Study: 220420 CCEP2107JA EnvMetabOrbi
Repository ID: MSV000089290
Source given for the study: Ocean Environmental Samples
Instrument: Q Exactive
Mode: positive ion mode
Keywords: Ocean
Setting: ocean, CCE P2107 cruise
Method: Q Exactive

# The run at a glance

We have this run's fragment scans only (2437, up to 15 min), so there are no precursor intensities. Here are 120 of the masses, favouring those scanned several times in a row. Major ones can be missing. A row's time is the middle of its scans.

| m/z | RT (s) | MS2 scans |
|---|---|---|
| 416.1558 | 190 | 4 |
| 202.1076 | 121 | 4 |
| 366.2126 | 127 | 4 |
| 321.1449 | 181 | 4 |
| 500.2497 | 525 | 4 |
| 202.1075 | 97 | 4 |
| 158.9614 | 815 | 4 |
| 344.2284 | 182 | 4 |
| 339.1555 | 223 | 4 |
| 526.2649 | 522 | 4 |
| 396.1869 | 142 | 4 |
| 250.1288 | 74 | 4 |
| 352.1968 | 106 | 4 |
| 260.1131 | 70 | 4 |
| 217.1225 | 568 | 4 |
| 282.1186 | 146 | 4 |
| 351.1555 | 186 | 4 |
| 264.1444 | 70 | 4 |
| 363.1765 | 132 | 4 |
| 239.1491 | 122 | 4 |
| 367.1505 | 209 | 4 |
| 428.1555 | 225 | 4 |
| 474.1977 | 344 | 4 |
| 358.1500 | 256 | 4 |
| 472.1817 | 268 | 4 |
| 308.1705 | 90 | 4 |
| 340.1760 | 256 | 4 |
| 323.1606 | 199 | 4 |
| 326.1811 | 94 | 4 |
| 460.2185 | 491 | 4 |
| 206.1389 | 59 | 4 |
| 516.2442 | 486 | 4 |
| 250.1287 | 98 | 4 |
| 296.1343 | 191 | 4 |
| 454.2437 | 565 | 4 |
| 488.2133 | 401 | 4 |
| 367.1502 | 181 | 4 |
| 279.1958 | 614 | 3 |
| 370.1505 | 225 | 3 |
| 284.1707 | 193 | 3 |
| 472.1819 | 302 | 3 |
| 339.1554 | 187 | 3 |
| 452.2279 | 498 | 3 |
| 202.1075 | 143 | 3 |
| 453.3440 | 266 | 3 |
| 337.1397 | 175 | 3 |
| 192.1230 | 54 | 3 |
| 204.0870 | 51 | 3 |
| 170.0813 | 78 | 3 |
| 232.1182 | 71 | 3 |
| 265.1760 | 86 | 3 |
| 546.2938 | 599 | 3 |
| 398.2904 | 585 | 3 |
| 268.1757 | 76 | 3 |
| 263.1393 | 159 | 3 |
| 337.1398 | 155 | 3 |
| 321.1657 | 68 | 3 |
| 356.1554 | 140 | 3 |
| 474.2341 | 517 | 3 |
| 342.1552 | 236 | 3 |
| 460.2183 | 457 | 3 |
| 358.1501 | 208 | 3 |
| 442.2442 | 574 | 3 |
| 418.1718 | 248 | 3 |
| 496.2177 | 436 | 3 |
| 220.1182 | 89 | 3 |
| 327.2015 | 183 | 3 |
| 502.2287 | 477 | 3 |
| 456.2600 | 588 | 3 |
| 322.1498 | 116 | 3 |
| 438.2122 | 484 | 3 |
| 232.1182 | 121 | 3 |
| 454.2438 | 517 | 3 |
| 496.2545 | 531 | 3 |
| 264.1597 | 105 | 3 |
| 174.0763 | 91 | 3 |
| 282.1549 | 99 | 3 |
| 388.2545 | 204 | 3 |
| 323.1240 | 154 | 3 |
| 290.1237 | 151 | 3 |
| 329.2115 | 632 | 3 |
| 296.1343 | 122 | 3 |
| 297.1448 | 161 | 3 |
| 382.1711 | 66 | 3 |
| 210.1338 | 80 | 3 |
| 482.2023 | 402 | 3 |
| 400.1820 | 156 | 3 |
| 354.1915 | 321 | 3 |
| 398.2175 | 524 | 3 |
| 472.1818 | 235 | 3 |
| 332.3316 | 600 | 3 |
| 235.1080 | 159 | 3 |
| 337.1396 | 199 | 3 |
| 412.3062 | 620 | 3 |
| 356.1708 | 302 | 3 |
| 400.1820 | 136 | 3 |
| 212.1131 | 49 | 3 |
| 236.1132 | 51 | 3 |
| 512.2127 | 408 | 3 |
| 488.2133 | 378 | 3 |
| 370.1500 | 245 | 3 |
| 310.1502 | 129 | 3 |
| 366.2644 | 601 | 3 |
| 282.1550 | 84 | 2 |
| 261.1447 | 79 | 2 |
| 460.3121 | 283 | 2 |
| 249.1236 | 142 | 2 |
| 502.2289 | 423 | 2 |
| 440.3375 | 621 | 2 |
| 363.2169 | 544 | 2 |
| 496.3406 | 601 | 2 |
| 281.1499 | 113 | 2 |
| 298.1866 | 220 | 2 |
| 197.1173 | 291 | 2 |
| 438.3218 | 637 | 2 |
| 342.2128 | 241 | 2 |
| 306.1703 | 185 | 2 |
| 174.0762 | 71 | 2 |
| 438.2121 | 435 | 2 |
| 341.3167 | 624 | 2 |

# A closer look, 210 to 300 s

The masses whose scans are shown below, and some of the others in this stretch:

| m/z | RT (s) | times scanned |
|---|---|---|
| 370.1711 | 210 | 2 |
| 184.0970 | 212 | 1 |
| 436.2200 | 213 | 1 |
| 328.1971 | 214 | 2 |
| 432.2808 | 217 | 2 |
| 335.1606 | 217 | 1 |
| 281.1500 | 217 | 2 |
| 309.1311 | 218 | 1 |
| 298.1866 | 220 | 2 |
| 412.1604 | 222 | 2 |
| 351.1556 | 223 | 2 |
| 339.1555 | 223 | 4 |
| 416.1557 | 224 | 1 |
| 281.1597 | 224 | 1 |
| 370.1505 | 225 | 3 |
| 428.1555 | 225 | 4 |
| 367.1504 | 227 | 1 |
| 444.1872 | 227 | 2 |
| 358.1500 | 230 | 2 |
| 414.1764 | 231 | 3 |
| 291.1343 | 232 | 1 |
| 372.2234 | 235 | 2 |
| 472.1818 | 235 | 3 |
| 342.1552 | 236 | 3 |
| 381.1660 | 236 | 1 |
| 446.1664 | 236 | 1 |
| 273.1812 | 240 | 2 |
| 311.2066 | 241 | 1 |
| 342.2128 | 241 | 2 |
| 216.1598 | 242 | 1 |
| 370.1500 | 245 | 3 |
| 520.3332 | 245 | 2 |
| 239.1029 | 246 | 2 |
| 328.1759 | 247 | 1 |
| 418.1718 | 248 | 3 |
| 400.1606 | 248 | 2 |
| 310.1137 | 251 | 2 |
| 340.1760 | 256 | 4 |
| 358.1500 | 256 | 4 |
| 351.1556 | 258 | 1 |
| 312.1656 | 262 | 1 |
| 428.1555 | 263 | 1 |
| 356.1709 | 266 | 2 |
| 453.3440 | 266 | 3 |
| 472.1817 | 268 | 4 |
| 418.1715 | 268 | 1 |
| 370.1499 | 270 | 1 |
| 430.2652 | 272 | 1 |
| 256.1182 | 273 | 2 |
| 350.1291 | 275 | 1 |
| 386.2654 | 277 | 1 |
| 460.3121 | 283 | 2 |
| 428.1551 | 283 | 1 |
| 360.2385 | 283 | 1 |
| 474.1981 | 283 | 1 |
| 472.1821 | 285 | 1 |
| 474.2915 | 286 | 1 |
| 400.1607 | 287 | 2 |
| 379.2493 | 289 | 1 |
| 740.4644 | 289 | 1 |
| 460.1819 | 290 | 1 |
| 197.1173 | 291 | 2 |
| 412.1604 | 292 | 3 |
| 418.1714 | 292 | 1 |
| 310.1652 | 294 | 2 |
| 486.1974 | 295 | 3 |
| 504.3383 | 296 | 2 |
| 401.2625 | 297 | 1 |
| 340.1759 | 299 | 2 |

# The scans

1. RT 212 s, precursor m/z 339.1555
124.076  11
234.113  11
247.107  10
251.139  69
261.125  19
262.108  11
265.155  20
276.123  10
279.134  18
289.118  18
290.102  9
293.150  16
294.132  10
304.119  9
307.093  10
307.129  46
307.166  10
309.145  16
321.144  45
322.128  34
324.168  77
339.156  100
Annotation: The ion is C16H23N2O6+. This scan alone may not settle the call.
Assigned peaks:
- m/z 124.076 C7H10NO+
- m/z 234.113 C13H16NO3+
- m/z 247.107 C13H15N2O3+ (loss of C3H8O3)
- m/z 251.139 C13H19N2O3+ (loss of C3H4O3)
- m/z 262.108 C14H16NO4+ (loss of C2H7NO2)
- m/z 265.155 C14H21N2O3+ (loss of C2H2O3)
- m/z 276.123 C15H18NO4+ (loss of CH5NO2)
- m/z 279.134 C14H19N2O4+ (loss of C2H4O2)
- m/z 289.118 C15H17N2O4+
- m/z 290.102 C15H16NO5+
- m/z 293.150 C15H21N2O4+ (loss of CH2O2)
- m/z 307.129 C15H19N2O5+ (loss of CH4O)
- m/z 309.145 C15H21N2O5+ (loss of CH2O)
- m/z 321.144 C16H21N2O5+ (loss of H2O)
- m/z 339.156 C16H23N2O6+ precursor

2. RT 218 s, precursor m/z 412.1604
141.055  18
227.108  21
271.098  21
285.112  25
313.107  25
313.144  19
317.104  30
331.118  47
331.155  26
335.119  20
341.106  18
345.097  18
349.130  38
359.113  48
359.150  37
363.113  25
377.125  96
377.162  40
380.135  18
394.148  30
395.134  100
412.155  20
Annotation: Ion C19H26NO9+, likely [M+NH4]+ of C19H22O9; structure open.
Assigned peaks:
- m/z 141.055 C7H9O3+
- m/z 227.108 C15H15O2+
- m/z 271.098 C16H15O4+
- m/z 285.112 C17H17O4+
- m/z 313.107 C18H17O5+
- m/z 331.118 C18H19O6+
- m/z 345.097 C18H17O7+
- m/z 359.113 C19H19O7+ (loss of 2 H2O + NH3)
- m/z 380.135 C18H22NO8+ (loss of CH4O)
- m/z 395.134 C19H23O9+ (loss of NH3)

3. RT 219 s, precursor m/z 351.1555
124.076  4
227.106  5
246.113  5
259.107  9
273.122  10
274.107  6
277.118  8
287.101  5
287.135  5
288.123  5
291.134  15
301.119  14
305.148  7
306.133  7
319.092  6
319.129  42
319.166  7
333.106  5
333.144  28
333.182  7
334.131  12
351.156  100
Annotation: Best ion formula, uncertain: C17H23N2O6+. The call may need more than this one scan.
Assigned peaks:
- m/z 124.076 C7H10NO+
- m/z 246.113 C14H16NO3+
- m/z 259.107 C14H15N2O3+ (loss of C3H8O3)
- m/z 274.107 C15H16NO4+ (loss of C2H7NO2)
- m/z 277.118 C14H17N2O4+ (loss of C3H6O2)
- m/z 288.123 C16H18NO4+ (loss of CH5NO2)
- m/z 291.134 C15H19N2O4+ (loss of C2H4O2)
- m/z 301.119 C16H17N2O4+
- m/z 319.129 C16H19N2O5+ (loss of CH4O)
- m/z 333.144 C17H21N2O5+ (loss of H2O)
- m/z 351.156 C17H23N2O6+ precursor

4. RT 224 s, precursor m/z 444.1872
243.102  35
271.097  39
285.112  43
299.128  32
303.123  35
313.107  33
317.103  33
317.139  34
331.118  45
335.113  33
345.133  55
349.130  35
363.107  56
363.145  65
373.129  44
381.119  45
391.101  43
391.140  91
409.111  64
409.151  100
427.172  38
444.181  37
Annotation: The ion is C20H30NO10+.
Assigned peaks:
- m/z 243.102 C15H15O3+
- m/z 285.112 C17H17O4+
- m/z 299.128 C18H19O4+
- m/z 303.123 C17H19O5+
- m/z 313.107 C18H17O5+
- m/z 317.103 C17H17O6+
- m/z 317.139 C18H21O5+
- m/z 331.118 C18H19O6+
- m/z 335.113 C17H19O7+
- m/z 345.133 C19H21O6+
- m/z 363.107 C18H19O8+
- m/z 363.145 C19H23O7+
- m/z 373.129 C20H21O7+
- m/z 381.119 C18H21O9+
- m/z 391.140 C20H23O8+ (loss of 2 H2O + NH3)
- m/z 409.151 C20H25O9+ (loss of H2O + NH3)

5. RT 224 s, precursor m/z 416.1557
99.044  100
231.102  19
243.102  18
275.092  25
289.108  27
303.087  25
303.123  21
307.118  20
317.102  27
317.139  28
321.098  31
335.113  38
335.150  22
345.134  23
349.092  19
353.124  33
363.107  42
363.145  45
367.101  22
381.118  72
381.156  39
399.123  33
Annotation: Ion C18H26NO10+, likely [M+NH4]+ of C18H22O10; structure open.
Assigned peaks:
- m/z 99.044 C5H7O2+
- m/z 231.102 C14H15O3+
- m/z 243.102 C15H15O3+
- m/z 275.092 C15H15O5+
- m/z 289.108 C16H17O5+
- m/z 303.087 C16H15O6+
- m/z 303.123 C17H19O5+
- m/z 307.118 C16H19O6+
- m/z 317.102 C17H17O6+
- m/z 321.098 C16H17O7+
- m/z 335.113 C17H19O7+
- m/z 349.092 C17H17O8+
- m/z 353.124 C17H21O8+ (loss of CH5NO2)
- m/z 363.107 C18H19O8+ (loss of 2 H2O + NH3)
- m/z 381.118 C18H21O9+ (loss of H2O + NH3)

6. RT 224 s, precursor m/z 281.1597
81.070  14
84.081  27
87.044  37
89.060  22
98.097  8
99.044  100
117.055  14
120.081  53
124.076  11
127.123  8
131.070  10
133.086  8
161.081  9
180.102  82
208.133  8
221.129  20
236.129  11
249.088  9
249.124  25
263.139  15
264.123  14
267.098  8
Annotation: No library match. Formula: undetermined. Small ions: 161.081 C7H13O4+, 133.086 C6H13O3+, 131.070 C6H11O3+, 127.123 C7H15N2+, 124.076 C7H10NO+, 120.081 C8H10N+, 117.055 C5H9O3+, 98.097 C6H12N+, 89.060 C4H9O2+, 87.044 C4H7O2+, 84.081 C5H10N+, 81.070 C6H9+.

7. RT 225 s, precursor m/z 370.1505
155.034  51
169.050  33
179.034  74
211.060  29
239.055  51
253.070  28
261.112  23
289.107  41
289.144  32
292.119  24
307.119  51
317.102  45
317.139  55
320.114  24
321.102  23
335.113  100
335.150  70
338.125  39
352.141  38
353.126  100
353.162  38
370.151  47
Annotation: The ion is C17H24NO8+.
Assigned peaks:
- m/z 155.034 C7H7O4+
- m/z 169.050 C8H9O4+
- m/z 179.034 C9H7O4+
- m/z 211.060 C10H11O5+
- m/z 239.055 C11H11O6+
- m/z 253.070 C12H13O6+
- m/z 261.112 C15H17O4+
- m/z 289.107 C16H17O5+
- m/z 292.119 C15H18NO5+ (loss of C2H6O3)
- m/z 307.119 C16H19O6+ (loss of CH5NO2)
- m/z 317.102 C17H17O6+ (loss of 2 H2O + NH3)
- m/z 320.114 C16H18NO6+
- m/z 335.113 C17H19O7+ (loss of H2O + NH3)
- m/z 370.151 C17H24NO8+ precursor

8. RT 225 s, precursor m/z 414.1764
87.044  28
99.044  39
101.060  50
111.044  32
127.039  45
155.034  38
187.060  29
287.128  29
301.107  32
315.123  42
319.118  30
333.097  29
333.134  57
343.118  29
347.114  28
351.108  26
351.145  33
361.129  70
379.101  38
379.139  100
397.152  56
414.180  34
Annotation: Ion C19H28NO9+, likely [M+NH4]+ of C19H24O9; structure open.
Assigned peaks:
- m/z 87.044 C4H7O2+
- m/z 99.044 C5H7O2+
- m/z 101.060 C5H9O2+
- m/z 111.044 C6H7O2+
- m/z 127.039 C6H7O3+
- m/z 155.034 C7H7O4+
- m/z 187.060 C8H11O5+
- m/z 287.128 C17H19O4+
- m/z 301.107 C17H17O5+
- m/z 315.123 C18H19O5+
- m/z 319.118 C17H19O6+
- m/z 333.097 C17H17O7+
- m/z 333.134 C18H21O6+
- m/z 343.118 C19H19O6+
- m/z 351.108 C17H19O8+
- m/z 351.145 C18H23O7+ (loss of CH5NO2)
- m/z 361.129 C19H21O7+ (loss of 2 H2O + NH3)
- m/z 379.139 C19H23O8+ (loss of H2O + NH3)
- m/z 414.180 C19H28NO9+ precursor

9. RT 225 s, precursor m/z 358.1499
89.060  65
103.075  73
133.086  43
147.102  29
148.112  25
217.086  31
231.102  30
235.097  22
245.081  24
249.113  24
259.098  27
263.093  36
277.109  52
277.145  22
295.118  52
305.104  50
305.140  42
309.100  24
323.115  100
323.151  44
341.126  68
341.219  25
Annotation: The ion is C16H24NO8+.

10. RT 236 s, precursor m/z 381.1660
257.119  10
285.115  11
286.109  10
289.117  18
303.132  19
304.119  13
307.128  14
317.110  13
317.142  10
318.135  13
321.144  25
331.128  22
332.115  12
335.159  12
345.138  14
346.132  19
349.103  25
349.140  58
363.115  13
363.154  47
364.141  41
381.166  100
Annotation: Best ion formula, uncertain: C18H25N2O7+.

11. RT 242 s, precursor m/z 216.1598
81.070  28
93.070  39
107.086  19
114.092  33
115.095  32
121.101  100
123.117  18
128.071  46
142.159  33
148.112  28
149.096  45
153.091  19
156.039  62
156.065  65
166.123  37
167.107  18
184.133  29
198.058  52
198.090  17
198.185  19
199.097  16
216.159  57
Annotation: Best ion formula, uncertain: C11H22NO3+.
Assigned peaks:
- m/z 81.070 C6H9+
- m/z 93.070 C7H9+
- m/z 107.086 C8H11+
- m/z 114.092 C6H12NO+
- m/z 121.101 C9H13+
- m/z 123.117 C9H15+ (loss of C2H7NO3)
- m/z 128.071 C6H10NO2+ (loss of C5H12O)
- m/z 142.159 C9H20N+ (loss of C2H2O3)
- m/z 148.112 C10H14N+
- m/z 149.096 C10H13O+
- m/z 153.091 C9H13O2+
- m/z 166.123 C10H16NO+
- m/z 167.107 C10H15O2+
- m/z 184.133 C10H18NO2+ (loss of CH4O)
- m/z 216.159 C11H22NO3+ precursor

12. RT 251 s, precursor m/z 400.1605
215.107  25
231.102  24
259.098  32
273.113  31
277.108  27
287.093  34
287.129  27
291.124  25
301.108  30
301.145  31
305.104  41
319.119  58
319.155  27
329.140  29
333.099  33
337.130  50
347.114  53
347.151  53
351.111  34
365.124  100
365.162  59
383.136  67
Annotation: Ion C18H26NO9+, likely [M+NH4]+ of C18H22O9; structure open.

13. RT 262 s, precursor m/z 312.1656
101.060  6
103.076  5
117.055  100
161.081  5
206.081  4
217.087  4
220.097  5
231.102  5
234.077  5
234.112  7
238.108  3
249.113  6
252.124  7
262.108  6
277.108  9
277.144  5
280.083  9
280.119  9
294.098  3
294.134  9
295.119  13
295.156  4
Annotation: [M+NH4]+ of C12H22O8; a weak lead is COC(=O)COCCOCCOCCOCC(=O)OC or something close to it.
Ranked candidates for C12H22O8 [M+NH4]+:
- COC(=O)COCCOCCOCCOCC(=O)OC, p=0.16
- O=C(O)CCOCCOCCOCCOCCC(=O)O, p=0.06
- not listed, p=0.78
Assigned peaks:
- m/z 101.060 C5H9O2+
- m/z 103.076 C5H11O2+
- m/z 117.055 C5H9O3+
- m/z 161.081 C7H13O4+

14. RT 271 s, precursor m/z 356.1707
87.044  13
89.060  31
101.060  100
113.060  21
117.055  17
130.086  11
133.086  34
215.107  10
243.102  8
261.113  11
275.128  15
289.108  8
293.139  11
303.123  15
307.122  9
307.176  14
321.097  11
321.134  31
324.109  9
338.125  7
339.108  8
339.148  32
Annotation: Ion C17H26NO7+, likely [M+NH4]+ of C17H22O7; structure open. This scan alone may not settle the call.
Assigned peaks:
- m/z 87.044 C4H7O2+
- m/z 89.060 C4H9O2+
- m/z 101.060 C5H9O2+
- m/z 113.060 C6H9O2+
- m/z 117.055 C5H9O3+
- m/z 133.086 C6H13O3+
- m/z 215.107 C14H15O2+
- m/z 243.102 C15H15O3+
- m/z 261.113 C15H17O4+
- m/z 275.128 C16H19O4+
- m/z 289.108 C16H17O5+
- m/z 293.139 C16H21O5+ (loss of CH5NO2)
- m/z 303.123 C17H19O5+ (loss of 2 H2O + NH3)
- m/z 321.134 C17H21O6+ (loss of H2O + NH3)

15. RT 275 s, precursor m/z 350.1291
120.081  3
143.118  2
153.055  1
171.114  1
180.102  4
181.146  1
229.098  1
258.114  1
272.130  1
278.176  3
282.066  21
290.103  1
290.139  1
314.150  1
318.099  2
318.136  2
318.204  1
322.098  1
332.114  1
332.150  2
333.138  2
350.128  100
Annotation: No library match. Formula: undetermined. Precursor loses C5H8 to 282.066. Small ions: 143.118 C7H15N2O+, 120.081 C8H10N+.

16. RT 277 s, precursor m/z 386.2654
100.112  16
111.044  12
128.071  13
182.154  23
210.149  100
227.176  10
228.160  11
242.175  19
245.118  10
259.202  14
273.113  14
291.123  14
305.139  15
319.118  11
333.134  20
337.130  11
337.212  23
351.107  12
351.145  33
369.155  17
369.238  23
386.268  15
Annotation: Ion C19H36N3O5+, likely [M+H]+ of C19H35N3O5; structure open.
Assigned peaks:
- m/z 100.112 C6H14N+
- m/z 111.044 C6H7O2+
- m/z 128.071 C6H10NO2+
- m/z 182.154 C11H20NO+
- m/z 210.149 C12H20NO2+
- m/z 227.176 C12H23N2O2+
- m/z 228.160 C12H22NO3+
- m/z 242.175 C13H24NO3+
- m/z 259.202 C13H27N2O3+
- m/z 337.212 C18H29N2O4+
- m/z 369.238 C19H33N2O5+ (loss of NH3)
- m/z 386.268 C19H36N3O5+ precursor

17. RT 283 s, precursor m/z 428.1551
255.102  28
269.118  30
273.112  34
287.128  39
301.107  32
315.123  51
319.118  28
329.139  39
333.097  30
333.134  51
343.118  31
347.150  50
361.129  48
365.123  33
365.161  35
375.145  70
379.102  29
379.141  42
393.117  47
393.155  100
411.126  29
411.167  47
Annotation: Ion C19H26NO10+, likely [M+NH4]+ of C19H22O10; structure open.
Assigned peaks:
- m/z 255.102 C16H15O3+
- m/z 269.118 C17H17O3+
- m/z 273.112 C16H17O4+
- m/z 287.128 C17H19O4+
- m/z 301.107 C17H17O5+
- m/z 315.123 C18H19O5+
- m/z 319.118 C17H19O6+
- m/z 333.097 C17H17O7+
- m/z 333.134 C18H21O6+ (loss of CH5NO4)
- m/z 365.123 C18H21O8+ (loss of CH5NO2)
- m/z 379.102 C18H19O9+

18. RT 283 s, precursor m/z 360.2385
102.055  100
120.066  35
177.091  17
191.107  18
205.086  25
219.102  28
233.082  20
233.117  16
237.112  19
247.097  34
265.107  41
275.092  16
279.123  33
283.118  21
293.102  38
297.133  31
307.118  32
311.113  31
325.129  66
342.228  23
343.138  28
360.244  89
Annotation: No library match. Formula: undetermined. Precursor loses H2O to 342.228. Small ions: 120.066 C4H10NO3+, 102.055 C4H8NO2+.

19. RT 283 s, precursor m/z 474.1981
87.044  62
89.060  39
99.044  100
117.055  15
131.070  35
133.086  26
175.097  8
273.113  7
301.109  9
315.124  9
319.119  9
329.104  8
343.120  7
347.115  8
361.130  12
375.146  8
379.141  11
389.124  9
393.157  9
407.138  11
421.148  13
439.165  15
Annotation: Ion C21H32NO11+, likely [M+NH4]+ of C21H28O11; structure open. This scan alone may not settle the call.
Assigned peaks:
- m/z 87.044 C4H7O2+
- m/z 89.060 C4H9O2+
- m/z 99.044 C5H7O2+
- m/z 117.055 C5H9O3+
- m/z 131.070 C6H11O3+
- m/z 133.086 C6H13O3+
- m/z 175.097 C8H15O4+
- m/z 389.124 C20H21O8+

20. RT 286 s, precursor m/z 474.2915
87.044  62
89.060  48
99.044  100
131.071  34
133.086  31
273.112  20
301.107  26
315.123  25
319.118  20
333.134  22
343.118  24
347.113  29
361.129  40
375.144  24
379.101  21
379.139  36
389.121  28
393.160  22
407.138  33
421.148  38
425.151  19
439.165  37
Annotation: Best ion formula, uncertain: C20H44NO11+. The call may need more than this one scan. Much of the strong signal is not assigned to this ion.

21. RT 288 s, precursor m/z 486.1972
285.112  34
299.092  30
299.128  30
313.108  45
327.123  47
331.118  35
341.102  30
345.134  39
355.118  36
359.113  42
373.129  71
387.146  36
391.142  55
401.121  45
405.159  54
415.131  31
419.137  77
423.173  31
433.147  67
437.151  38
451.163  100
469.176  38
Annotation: Ion C22H32NO11+, likely [M+NH4]+ of C22H28O11; structure open.

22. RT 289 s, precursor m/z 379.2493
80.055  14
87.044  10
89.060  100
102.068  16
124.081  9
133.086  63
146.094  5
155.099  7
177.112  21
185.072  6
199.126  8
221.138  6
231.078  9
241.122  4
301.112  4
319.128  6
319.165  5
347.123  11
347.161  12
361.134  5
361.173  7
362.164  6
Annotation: Best ion formula, uncertain: C22H35O5+.
Assigned peaks:
- m/z 87.044 C4H7O2+

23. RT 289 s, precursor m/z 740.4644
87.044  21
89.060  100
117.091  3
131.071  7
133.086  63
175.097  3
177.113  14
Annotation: [M+NH4]+ of C32H66O17, probably HO-PEG16-OH, OCCOCCOCCOCCOCCOCCOCCOCCOCCOCCOCCOCCOCCOCCOCCOCCO. Class: Organooxygen compounds.
Ranked candidates for C32H66O17 [M+NH4]+:
- HO-PEG16-OH, OCCOCCOCCOCCOCCOCCOCCOCCOCCOCCOCCOCCOCCOCCOCCOCCO, p=0.83
- not listed, p=0.17
Assigned peaks:
- m/z 87.044 C4H7O2+
- m/z 89.060 C4H9O2+ from *CCOCCO
- m/z 131.071 C6H11O3+
- m/z 133.086 C6H13O3+ from *CCOCCOCCO
- m/z 177.113 C8H17O4+ from *CCOCCOCCOCCO

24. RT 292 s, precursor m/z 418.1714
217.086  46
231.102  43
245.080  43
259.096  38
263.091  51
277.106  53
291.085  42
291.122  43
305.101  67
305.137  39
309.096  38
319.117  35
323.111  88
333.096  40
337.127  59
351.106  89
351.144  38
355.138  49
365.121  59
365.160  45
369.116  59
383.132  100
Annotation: Ion C18H28NO10+, likely [M+NH4]+ of C18H24O10; structure open.

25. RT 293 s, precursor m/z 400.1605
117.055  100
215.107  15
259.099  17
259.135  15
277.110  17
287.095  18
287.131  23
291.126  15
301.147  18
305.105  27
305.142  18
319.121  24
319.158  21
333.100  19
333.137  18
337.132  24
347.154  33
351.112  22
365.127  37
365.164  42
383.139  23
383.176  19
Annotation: The ion is C18H26NO9+. This scan alone may not settle the call.

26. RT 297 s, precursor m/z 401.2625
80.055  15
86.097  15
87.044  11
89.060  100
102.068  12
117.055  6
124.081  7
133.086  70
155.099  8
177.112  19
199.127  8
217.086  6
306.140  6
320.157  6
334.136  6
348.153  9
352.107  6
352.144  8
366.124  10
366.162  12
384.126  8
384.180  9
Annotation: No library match. Formula: undetermined. Small ions: 133.086 C6H13O3+, 117.055 C5H9O3+, 89.060 C4H9O2+, 87.044 C4H7O2+, 86.097 C5H12N+.

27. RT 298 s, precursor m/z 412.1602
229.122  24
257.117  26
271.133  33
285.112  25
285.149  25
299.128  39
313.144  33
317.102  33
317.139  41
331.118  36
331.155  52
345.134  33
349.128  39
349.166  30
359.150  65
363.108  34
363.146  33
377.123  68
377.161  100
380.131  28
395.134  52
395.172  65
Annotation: Ion C19H26NO9+, likely [M+NH4]+ of C19H22O9; structure open.
Assigned peaks:
- m/z 229.122 C15H17O2+
- m/z 257.117 C16H17O3+
- m/z 271.133 C17H19O3+
- m/z 285.112 C17H17O4+
- m/z 285.149 C18H21O3+
- m/z 299.128 C18H19O4+
- m/z 317.102 C17H17O6+
- m/z 317.139 C18H21O5+ (loss of CH5NO4)
- m/z 331.118 C18H19O6+
- m/z 349.128 C18H21O7+ (loss of CH5NO2)
- m/z 363.108 C18H19O8+
- m/z 377.123 C19H21O8+ (loss of H2O + NH3)
- m/z 395.134 C19H23O9+ (loss of NH3)

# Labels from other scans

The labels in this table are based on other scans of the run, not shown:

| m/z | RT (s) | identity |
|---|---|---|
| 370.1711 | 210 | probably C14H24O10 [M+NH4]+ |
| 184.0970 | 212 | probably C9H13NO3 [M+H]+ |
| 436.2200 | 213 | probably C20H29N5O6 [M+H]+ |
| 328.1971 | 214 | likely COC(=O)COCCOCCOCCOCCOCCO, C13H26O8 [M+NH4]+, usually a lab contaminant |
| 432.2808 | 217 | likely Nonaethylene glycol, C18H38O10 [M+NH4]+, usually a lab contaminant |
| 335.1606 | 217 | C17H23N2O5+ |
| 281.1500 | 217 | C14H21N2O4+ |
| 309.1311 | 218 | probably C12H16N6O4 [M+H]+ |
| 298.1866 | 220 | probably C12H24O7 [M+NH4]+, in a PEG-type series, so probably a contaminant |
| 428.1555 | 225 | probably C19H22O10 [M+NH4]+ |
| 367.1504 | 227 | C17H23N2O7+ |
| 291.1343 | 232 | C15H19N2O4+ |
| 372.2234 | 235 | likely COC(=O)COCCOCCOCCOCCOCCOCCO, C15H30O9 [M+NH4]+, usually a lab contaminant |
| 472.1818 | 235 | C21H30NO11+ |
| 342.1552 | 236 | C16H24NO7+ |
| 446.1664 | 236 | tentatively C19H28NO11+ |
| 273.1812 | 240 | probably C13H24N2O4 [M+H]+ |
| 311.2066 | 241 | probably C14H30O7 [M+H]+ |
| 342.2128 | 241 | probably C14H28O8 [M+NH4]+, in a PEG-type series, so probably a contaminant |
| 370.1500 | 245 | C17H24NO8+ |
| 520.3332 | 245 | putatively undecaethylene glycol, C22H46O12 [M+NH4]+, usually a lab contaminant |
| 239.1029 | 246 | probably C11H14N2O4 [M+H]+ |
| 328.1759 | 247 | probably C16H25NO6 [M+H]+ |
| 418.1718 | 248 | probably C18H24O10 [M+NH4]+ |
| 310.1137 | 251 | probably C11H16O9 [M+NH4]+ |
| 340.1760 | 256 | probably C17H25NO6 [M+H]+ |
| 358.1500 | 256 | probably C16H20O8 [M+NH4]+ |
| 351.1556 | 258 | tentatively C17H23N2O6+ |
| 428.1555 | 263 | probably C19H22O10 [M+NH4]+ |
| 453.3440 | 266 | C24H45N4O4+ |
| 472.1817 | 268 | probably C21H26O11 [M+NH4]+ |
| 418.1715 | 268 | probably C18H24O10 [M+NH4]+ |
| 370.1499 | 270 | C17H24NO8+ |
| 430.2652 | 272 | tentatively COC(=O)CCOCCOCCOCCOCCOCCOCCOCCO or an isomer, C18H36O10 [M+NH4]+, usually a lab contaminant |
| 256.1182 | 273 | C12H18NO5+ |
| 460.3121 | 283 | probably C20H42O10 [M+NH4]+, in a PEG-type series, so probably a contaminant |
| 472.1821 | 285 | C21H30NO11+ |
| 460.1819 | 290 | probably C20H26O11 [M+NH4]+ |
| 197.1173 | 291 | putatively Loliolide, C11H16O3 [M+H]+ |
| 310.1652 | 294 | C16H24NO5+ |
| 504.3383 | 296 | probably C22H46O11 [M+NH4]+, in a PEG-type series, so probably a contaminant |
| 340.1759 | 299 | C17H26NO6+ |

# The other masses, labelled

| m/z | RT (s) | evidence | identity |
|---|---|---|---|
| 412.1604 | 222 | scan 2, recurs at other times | probably C19H22O9 [M+NH4]+ (perhaps background, or a peak's tail) |
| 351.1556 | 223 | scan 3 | tentatively C17H23N2O6+ |
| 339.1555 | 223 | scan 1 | probably C16H23N2O6+ |
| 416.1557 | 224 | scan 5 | probably C18H22O10 [M+NH4]+ |
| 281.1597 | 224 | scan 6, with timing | probably [M+H]+ of the molecule that gives 298.1866 (C12H24O7), in a PEG-type series, so probably a contaminant |
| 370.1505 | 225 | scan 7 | C17H24NO8+ |
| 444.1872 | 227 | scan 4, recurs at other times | C20H30NO10+ (perhaps background, or a peak's tail) |
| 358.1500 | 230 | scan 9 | probably C16H24NO8+ |
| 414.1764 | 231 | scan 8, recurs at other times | probably C19H24O9 [M+NH4]+ (perhaps background, or a peak's tail) |
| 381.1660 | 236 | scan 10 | tentatively C18H25N2O7+ |
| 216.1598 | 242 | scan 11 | tentatively C11H22NO3+ |
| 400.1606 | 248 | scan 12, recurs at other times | probably C18H22O9 [M+NH4]+ (perhaps background, or a peak's tail) |
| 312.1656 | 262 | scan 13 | tentatively COC(=O)COCCOCCOCCOCC(=O)OC or an isomer, C12H22O8 [M+NH4]+, usually a lab contaminant |
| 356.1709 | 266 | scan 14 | probably C17H22O7 [M+NH4]+ |
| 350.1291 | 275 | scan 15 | no label |
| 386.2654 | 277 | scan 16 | probably C19H35N3O5 [M+H]+ |
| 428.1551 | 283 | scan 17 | probably C19H22O10 [M+NH4]+ |
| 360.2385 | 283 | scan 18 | no label |
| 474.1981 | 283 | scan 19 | probably C21H28O11 [M+NH4]+ |
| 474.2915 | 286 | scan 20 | tentatively C20H44NO11+ (the spectrum may be mixed), in a PEG-type series, so probably a contaminant |
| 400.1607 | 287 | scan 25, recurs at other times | probably C18H26NO9+ (perhaps background, or a peak's tail) |
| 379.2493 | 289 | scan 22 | tentatively C22H35O5+ |
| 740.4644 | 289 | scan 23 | likely HO-PEG16-OH, C32H66O17 [M+NH4]+, usually a lab contaminant |
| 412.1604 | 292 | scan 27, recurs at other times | probably C19H22O9 [M+NH4]+ (perhaps background, or a peak's tail) |
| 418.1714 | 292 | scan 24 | probably C18H24O10 [M+NH4]+ |
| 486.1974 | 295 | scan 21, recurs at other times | probably C22H28O11 [M+NH4]+ (perhaps background, or a peak's tail) |
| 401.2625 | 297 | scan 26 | no label |

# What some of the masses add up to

- At 220 s, 2 masses probably come from one molecule, C12H24O7, in a PEG-type series, so probably a contaminant: 298.1866 [M+NH4]+ and 281.1597 [M+H]+.